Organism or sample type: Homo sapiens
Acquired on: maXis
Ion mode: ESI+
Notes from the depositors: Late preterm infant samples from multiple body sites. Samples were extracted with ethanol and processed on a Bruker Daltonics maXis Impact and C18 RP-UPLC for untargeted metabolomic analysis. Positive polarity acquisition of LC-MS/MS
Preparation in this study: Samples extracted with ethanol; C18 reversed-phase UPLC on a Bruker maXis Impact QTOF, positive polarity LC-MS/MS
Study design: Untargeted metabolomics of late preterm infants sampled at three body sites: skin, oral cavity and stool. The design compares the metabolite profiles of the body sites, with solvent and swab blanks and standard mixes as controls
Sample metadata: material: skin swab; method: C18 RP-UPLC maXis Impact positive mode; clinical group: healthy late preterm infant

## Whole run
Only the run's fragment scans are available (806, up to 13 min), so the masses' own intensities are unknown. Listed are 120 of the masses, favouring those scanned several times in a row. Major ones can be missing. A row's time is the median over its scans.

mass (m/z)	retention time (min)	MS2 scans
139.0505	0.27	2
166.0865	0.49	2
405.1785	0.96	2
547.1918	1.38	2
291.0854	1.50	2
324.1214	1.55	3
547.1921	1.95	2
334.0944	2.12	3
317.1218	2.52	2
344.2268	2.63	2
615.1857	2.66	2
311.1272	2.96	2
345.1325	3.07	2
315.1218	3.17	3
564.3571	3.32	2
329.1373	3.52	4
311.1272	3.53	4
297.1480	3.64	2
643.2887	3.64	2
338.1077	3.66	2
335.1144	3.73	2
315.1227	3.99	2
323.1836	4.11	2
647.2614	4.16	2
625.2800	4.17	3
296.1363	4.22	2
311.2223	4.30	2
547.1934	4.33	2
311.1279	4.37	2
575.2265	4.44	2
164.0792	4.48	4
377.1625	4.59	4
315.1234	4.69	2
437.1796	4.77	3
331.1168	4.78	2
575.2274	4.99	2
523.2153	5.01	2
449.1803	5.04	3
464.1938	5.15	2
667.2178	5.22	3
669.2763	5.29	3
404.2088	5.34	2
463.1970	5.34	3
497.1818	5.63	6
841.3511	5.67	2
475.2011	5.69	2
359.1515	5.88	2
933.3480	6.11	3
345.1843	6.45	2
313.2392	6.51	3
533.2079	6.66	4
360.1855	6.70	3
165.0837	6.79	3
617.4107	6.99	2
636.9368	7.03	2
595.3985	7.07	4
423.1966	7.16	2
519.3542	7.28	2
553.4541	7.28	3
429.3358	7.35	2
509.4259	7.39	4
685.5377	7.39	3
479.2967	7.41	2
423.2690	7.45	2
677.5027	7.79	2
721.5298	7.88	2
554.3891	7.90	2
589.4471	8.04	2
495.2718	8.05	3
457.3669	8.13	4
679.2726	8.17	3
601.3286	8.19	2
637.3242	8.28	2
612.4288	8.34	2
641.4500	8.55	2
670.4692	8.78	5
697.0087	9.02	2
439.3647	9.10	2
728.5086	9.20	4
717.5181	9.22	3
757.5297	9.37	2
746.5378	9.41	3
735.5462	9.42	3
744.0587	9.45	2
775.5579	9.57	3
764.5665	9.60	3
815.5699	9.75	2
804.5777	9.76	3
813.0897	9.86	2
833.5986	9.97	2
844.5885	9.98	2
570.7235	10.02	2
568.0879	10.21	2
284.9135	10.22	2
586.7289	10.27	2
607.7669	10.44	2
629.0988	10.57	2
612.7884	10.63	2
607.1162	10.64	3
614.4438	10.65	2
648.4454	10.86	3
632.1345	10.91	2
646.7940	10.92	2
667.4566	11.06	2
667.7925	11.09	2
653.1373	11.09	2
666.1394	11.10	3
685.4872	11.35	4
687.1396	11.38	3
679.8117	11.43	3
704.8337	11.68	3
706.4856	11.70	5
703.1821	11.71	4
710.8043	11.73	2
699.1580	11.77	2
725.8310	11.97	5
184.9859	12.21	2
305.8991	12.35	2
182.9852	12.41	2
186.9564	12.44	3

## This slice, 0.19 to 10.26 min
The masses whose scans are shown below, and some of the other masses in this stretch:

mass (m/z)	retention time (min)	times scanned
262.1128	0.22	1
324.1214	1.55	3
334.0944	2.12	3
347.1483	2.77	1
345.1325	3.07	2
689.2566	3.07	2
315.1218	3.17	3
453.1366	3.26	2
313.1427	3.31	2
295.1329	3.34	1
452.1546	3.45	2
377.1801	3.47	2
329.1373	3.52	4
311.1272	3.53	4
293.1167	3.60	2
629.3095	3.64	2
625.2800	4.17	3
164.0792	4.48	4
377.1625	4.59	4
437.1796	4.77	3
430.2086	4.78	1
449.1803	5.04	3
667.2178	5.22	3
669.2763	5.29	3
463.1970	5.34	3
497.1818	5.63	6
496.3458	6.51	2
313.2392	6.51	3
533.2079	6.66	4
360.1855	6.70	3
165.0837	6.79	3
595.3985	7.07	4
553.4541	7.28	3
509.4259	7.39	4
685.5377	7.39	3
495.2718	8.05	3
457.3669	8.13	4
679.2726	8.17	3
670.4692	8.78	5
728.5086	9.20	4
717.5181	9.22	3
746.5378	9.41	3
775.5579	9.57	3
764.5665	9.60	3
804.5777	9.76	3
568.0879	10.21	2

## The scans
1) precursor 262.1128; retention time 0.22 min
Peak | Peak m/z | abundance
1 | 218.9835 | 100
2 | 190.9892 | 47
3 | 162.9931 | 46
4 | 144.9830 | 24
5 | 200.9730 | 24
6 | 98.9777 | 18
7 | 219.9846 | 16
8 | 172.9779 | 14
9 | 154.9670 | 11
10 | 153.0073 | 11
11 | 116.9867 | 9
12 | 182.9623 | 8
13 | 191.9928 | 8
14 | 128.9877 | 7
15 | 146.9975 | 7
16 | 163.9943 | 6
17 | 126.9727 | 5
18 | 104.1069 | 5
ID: Probably not a sample metabolite as such: calcium adduct ion, CaC10H23N2OCl+.

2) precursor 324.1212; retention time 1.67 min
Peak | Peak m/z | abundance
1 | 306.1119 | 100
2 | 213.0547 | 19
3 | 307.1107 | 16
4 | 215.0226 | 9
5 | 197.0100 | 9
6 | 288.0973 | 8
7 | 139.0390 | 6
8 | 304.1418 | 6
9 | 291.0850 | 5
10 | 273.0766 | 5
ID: Ion formula probably C19H18NO4+.
Peak formulas, by exact mass: m/z 306.1119 C19H16NO3+ (loss of H2O); m/z 213.0547 C13H9O3+; m/z 139.0390 C7H7O3+

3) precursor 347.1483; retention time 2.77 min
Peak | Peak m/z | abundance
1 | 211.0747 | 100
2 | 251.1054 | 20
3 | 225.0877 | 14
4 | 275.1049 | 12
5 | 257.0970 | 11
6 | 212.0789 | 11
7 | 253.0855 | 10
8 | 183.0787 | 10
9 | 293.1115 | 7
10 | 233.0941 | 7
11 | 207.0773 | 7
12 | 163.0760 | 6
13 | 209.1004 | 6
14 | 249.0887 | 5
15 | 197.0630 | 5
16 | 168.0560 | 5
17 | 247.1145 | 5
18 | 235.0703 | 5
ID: Ion C19H23O6+, likely [M+H]+ of C19H22O6; structure open.
Ranked candidates for C19H22O6 [M+H]+: 0.35 Oc1ccc2cc1-c1cc(ccc1O)CC(O)C(O)CC(O)C(O)C2; 0.11 Oc1ccc2cc1-c1cc(ccc1O)CC(O)C(O)C(O)CC(O)C2; 0.54 something else
Peak formulas, by exact mass: m/z 275.1049 C19H15O2+; m/z 257.0970 C19H13O+; m/z 253.0855 C16H13O3+; m/z 251.1054 C17H15O2+; m/z 249.0887 C17H13O2+; m/z 247.1145 C18H15O+; m/z 233.0941 C17H13O+; m/z 211.0747 C14H11O2+; m/z 209.1004 C8H17O6+; m/z 183.0787 C13H11O+; m/z 163.0760 C10H11O2+

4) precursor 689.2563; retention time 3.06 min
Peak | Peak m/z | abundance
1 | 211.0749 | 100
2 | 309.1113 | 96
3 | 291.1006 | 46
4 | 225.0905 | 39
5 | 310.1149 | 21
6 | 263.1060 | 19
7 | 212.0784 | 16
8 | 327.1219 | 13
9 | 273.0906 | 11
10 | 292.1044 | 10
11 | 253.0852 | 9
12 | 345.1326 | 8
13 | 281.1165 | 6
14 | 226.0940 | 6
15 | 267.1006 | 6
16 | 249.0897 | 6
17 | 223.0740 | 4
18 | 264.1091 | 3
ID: Ion formula C38H41O12+; adduct and structure open.
Ranked candidates for C19H20O6 [2M+H]+: 0.27 carpinontriol B, O=C1CCc2ccc(O)c(c2)-c2cc(ccc2O)CC(O)C(O)C1O; 0.15 Carpinontriol A, O=C1CC(O)C(O)Cc2ccc(O)c(c2)-c2cc(ccc2O)CC1O; 0.04 O=C1CC(O)Cc2ccc(O)c(c2)-c2cc(ccc2O)CC(O)C1O; 0.54 something else
Peak formulas, by exact mass: m/z 345.1326 C19H21O6+; m/z 327.1219 C19H19O5+; m/z 309.1113 C19H17O4+; m/z 291.1006 C19H15O3+; m/z 281.1165 C18H17O3+; m/z 273.0906 C19H13O2+; m/z 267.1006 C17H15O3+; m/z 263.1060 C18H15O2+; m/z 253.0852 C16H13O3+; m/z 249.0897 C17H13O2+; m/z 225.0905 C15H13O2+; m/z 223.0740 C15H11O2+; m/z 211.0749 C14H11O2+

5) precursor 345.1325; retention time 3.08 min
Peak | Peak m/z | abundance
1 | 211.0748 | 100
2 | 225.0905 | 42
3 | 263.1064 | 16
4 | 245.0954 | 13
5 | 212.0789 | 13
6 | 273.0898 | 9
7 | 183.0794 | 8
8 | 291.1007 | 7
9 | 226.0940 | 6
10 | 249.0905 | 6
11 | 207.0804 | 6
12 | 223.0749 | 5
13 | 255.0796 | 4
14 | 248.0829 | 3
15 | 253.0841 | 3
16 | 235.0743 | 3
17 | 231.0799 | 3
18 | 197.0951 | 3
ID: Ion C19H21O6+, likely [M+H]+ of C19H20O6; structure open.
Ranked candidates for C19H20O6 [M+H]+: 0.13 carpinontriol B, O=C1CCc2ccc(O)c(c2)-c2cc(ccc2O)CC(O)C(O)C1O; 0.11 Carpinontriol A, O=C1CC(O)C(O)Cc2ccc(O)c(c2)-c2cc(ccc2O)CC1O; 0.04 O=C1CC(O)Cc2ccc(O)c(c2)-c2cc(ccc2O)CC(O)C1O; 0.72 something else
Peak formulas, by exact mass: m/z 291.1007 C19H15O3+ (loss of 3 H2O); m/z 273.0898 C19H13O2+; m/z 263.1064 C18H15O2+; m/z 255.0796 C19H11O+; m/z 249.0905 C17H13O2+; m/z 245.0954 C18H13O+; m/z 225.0905 C15H13O2+; m/z 223.0749 C15H11O2+; m/z 211.0748 C14H11O2+; m/z 207.0804 C15H11O+; m/z 183.0794 C13H11O+

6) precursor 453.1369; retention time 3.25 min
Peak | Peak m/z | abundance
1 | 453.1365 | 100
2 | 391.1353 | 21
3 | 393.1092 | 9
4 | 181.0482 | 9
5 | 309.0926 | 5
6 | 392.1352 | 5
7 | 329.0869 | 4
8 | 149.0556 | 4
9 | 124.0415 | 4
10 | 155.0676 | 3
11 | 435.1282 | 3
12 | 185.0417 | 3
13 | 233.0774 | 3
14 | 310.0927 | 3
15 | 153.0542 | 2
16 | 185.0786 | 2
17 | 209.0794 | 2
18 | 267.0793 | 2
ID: Ion formula probably C19H26NaO11+.
Peak formulas, by exact mass: m/z 453.1365 C19H26NaO11+ (precursor); m/z 435.1282 C19H24NaO10+ (loss of H2O); m/z 391.1353 C18H24NaO8+ (loss of CH2O3); m/z 309.0926 C13H18NaO7+; m/z 233.0774 C11H14NaO4+; m/z 185.0786 C7H14NaO4+; m/z 185.0417 C6H10NaO5+; m/z 155.0676 C6H12NaO3+

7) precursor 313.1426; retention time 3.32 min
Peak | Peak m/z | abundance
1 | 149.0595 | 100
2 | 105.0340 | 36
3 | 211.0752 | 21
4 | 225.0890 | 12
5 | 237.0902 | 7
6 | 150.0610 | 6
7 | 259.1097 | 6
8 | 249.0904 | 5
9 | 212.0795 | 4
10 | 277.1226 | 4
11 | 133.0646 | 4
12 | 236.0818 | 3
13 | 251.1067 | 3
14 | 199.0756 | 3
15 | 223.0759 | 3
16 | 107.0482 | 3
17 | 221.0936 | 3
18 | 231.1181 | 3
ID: Ion formula probably C19H21O4+.
Peak formulas, by exact mass: m/z 259.1097 C19H15O+ (loss of 3 H2O); m/z 249.0904 C17H13O2+; m/z 237.0902 C16H13O2+ (loss of C3H8O2); m/z 225.0890 C15H13O2+ (loss of C4H8O2); m/z 211.0752 C14H11O2+; m/z 149.0595 C9H9O2+; m/z 105.0340 C7H5O+

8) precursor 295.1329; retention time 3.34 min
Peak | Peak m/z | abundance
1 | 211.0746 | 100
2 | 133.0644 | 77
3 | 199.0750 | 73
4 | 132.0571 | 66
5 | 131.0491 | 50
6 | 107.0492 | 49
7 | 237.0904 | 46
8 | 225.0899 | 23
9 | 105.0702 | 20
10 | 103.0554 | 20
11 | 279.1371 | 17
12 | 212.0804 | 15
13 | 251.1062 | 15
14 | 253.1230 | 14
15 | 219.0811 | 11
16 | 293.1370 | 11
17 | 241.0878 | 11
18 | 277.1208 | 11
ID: Ion C19H19O3+, likely [M+H]+ of C19H18O3; structure open.
Ranked candidates for C19H18O3 [M+H]+: 0.07 O=C1C=CCCc2ccc(O)c(c2)-c2cc(ccc2O)CC1; 0.03 O=C1C=CCCc2ccc(cc2)Oc2cc(ccc2O)CC1 (in silico); 0.90 something else
Peak formulas, by exact mass: m/z 277.1208 C19H17O2+ (loss of H2O); m/z 253.1230 C17H17O2+ (loss of C2H2O); m/z 251.1062 C17H15O2+ (loss of C2H4O); m/z 241.0878 C15H13O3+ (loss of C4H6); m/z 237.0904 C16H13O2+ (loss of C3H6O); m/z 225.0899 C15H13O2+ (loss of C4H6O); m/z 219.0811 C16H11O+ (loss of C3H8O2); m/z 211.0746 C14H11O2+ (loss of C5H8O); m/z 199.0750 C13H11O2+ (loss of C6H8O); m/z 133.0644 C9H9O+; m/z 131.0491 C9H7O+; m/z 107.0492 C7H7O+; m/z 105.0702 C8H9+; m/z 103.0554 C8H7+

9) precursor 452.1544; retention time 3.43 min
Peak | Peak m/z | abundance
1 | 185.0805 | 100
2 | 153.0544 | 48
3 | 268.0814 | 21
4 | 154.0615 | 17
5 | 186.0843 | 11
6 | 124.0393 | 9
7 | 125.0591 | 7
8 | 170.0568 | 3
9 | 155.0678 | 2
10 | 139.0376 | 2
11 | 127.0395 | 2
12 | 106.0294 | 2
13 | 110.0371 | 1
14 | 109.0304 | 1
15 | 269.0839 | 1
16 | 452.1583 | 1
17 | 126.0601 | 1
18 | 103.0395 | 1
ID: Ion C21H26NO10+, likely [M+H]+ of C21H25NO10; structure open.
Ranked candidates for C21H25NO10 [M+H]+: 0.22 COc1cc(OC2OC(COC(=O)c3cccnc3)C(O)C(O)C2O)cc(OC)c1OC (in silico); 0.78 something else
Peak formulas, by exact mass: m/z 452.1583 C21H26NO10+ (precursor); m/z 268.0814 C12H14NO6+; m/z 185.0805 C9H13O4+; m/z 153.0544 C8H9O3+; m/z 125.0591 C7H9O2+; m/z 124.0393 C6H6NO2+

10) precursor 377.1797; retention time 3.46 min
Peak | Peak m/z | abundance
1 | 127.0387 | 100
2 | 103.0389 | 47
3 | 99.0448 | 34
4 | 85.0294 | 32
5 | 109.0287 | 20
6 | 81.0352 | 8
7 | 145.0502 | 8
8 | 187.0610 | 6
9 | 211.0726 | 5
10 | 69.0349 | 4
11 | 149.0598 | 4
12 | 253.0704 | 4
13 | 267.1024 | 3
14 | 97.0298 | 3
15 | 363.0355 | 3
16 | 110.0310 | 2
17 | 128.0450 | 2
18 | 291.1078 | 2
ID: Ion formula C17H29O9+; adduct and structure open.
Ranked candidates for C17H30O10 [M+H-H2O]+: 0.11 CCCC(C)OC1OC(COC(=O)CC(C)(O)CC(=O)O)C(O)C(O)C1O; 0.89 something else
Peak formulas, by exact mass: m/z 187.0610 C8H11O5+; m/z 145.0502 C6H9O4+; m/z 127.0387 C6H7O3+; m/z 109.0287 C6H5O2+; m/z 103.0389 C4H7O3+; m/z 99.0448 C5H7O2+; m/z 85.0294 C4H5O2+; m/z 81.0352 C5H5O+; m/z 69.0349 C4H5O+

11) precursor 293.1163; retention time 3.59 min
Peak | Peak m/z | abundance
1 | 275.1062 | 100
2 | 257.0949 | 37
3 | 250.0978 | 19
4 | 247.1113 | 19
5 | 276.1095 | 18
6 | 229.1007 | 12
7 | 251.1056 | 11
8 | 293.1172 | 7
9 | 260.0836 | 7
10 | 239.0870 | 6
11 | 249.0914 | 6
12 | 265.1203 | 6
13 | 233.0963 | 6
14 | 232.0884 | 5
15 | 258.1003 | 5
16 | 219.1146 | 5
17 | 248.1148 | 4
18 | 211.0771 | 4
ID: Ion formula C19H17O3+; adduct and structure open.
Peak formulas, by exact mass: m/z 293.1172 C19H17O3+ (precursor); m/z 275.1062 C19H15O2+ (loss of H2O); m/z 265.1203 C18H17O2+ (loss of CO); m/z 257.0949 C19H13O+ (loss of 2 H2O); m/z 251.1056 C17H15O2+ (loss of C2H2O); m/z 249.0914 C17H13O2+ (loss of C2H4O); m/z 247.1113 C18H15O+ (loss of CH2O2); m/z 239.0870 C19H11+ (loss of 3 H2O); m/z 233.0963 C17H13O+ (loss of C2H4O2); m/z 229.1007 C18H13+ (loss of CH2O2 + H2O); m/z 219.1146 C17H15+ (loss of C2H2O3)

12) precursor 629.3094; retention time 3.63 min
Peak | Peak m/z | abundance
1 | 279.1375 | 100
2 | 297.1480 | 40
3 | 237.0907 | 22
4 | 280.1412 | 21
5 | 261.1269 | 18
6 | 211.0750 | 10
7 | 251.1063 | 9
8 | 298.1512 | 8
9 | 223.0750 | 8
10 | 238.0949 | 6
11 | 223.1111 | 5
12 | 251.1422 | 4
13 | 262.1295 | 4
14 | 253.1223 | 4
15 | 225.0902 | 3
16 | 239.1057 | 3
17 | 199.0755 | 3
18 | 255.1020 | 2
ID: Ion formula C38H45O8+; adduct and structure open.
Peak formulas, by exact mass: m/z 297.1480 C19H21O3+; m/z 279.1375 C19H19O2+; m/z 261.1269 C19H17O+; m/z 251.1422 C18H19O+; m/z 251.1063 C17H15O2+; m/z 237.0907 C16H13O2+; m/z 223.1111 C16H15O+; m/z 223.0750 C15H11O2+; m/z 211.0750 C14H11O2+

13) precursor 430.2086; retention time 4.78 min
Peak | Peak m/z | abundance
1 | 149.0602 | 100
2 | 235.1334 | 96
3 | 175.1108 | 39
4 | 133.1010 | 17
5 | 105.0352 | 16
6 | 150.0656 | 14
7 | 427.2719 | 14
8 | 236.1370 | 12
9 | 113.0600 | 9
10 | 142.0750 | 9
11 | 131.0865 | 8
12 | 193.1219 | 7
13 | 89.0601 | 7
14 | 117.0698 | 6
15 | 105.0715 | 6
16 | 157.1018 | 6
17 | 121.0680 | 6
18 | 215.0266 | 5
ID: Ion C20H32NO9+, likely [M+NH4]+ of C20H28O9; structure open.
Peak formulas, by exact mass: m/z 235.1334 C14H19O3+; m/z 193.1219 C12H17O2+; m/z 175.1108 C12H15O+; m/z 157.1018 C12H13+; m/z 149.0602 C9H9O2+; m/z 133.1010 C10H13+; m/z 131.0865 C10H11+; m/z 117.0698 C9H9+; m/z 113.0600 C6H9O2+; m/z 105.0715 C8H9+; m/z 105.0352 C7H5O+; m/z 89.0601 C4H9O2+

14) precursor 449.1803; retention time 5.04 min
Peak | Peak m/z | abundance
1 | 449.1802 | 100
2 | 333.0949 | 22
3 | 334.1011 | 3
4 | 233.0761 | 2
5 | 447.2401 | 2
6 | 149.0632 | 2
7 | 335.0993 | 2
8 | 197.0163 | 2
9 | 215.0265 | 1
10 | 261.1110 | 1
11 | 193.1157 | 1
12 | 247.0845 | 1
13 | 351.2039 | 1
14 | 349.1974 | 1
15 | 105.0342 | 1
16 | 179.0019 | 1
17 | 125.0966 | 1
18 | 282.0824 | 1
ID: Ion formula probably C21H30NaO9+. This scan alone may not settle the call.
Peak formulas, by exact mass: m/z 449.1802 C21H30NaO9+ (precursor); m/z 333.0949 C15H18NaO7+; m/z 247.0845 C10H15O7+; m/z 233.0761 C11H14NaO4+; m/z 125.0966 C8H13O+; m/z 105.0342 C7H5O+

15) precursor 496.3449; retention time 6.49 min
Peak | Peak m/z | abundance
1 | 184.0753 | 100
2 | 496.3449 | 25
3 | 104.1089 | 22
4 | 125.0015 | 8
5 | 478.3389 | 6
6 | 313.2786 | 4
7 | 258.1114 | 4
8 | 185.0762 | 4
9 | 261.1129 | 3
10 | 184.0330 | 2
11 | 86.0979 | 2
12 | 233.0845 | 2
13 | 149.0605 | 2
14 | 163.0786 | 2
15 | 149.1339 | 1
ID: Ion formula C24H51NO7P+; adduct and structure open.
Peak formulas, by exact mass: m/z 496.3449 C24H51NO7P+ (precursor); m/z 125.0015 C2H6O4P+; m/z 104.1089 C5H14NO+

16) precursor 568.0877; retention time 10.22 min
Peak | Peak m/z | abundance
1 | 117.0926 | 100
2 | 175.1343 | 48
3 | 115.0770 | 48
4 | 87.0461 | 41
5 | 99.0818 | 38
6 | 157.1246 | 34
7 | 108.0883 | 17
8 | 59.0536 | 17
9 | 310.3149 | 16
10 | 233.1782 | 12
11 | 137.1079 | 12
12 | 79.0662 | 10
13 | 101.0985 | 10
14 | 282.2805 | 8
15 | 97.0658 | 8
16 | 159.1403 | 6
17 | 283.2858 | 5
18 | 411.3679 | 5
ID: Formula C25H20BrF2N7O2 ([M+H]+), rings plus double bonds: 18. No structure assigned.
Peak formulas, by exact mass: m/z 117.0926 C6H13O2+; m/z 115.0770 C6H11O2+; m/z 99.0818 C6H11O+; m/z 97.0658 C6H9O+; m/z 87.0461 C4H7O2+; m/z 79.0662 C2H8FN2+

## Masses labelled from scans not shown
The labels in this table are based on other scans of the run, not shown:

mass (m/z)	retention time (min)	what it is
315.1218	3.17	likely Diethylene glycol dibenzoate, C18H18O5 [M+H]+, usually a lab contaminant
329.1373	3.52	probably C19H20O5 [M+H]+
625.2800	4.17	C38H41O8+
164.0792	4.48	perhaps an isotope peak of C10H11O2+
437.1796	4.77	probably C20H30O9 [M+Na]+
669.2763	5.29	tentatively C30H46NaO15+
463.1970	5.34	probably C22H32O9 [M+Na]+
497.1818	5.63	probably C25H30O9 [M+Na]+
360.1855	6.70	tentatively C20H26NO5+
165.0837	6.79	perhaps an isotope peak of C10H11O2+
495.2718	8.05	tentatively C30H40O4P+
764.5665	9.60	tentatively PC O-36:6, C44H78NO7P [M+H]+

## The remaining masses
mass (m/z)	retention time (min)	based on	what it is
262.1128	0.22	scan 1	probably a calcium adduct ion
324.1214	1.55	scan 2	tentatively C19H18NO4+
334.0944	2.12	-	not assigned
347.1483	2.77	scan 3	probably C19H22O6 [M+H]+
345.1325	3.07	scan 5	probably C19H20O6 [M+H]+
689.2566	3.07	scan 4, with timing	probably [2M+H]+ of the molecule that gives 345.1325 (C19H20O6)
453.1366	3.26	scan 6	tentatively C19H26NaO11+
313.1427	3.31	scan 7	tentatively C19H21O4+
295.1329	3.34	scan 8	probably C19H18O3 [M+H]+
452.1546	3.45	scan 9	probably C21H25NO10 [M+H]+
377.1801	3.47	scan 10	C17H29O9+
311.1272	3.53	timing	probably [M+H-H2O]+ of the molecule that gives 329.1373 (C19H20O5)
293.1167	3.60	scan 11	C19H17O3+
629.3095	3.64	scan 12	C38H45O8+
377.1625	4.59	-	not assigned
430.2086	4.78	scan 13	probably C20H28O9 [M+NH4]+
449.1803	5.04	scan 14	tentatively C21H30NaO9+
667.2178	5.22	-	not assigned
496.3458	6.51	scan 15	C24H51NO7P+
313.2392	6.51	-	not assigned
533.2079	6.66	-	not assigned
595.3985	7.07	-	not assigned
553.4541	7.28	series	probably an ethoxylated polymer, in a series with steps of C2H4O
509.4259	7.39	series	probably an ethoxylated polymer, in a series with steps of C2H4O
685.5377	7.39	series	probably an ethoxylated polymer, in a series with steps of C2H4O
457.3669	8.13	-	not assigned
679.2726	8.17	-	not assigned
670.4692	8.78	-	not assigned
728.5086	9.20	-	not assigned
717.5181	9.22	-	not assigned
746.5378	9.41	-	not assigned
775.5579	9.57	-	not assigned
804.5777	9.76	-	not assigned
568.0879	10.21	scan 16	probably C25H20BrF2N7O2 [M+H]+

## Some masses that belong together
- At 3.07 min, 2 masses probably come from one molecule, C19H20O6: 345.1325 [M+H]+ and 689.2566 [2M+H]+.
- At 3.52 min, 2 masses probably come from one molecule, C19H20O5: 329.1373 [M+H]+ and 311.1272 [M+H-H2O]+.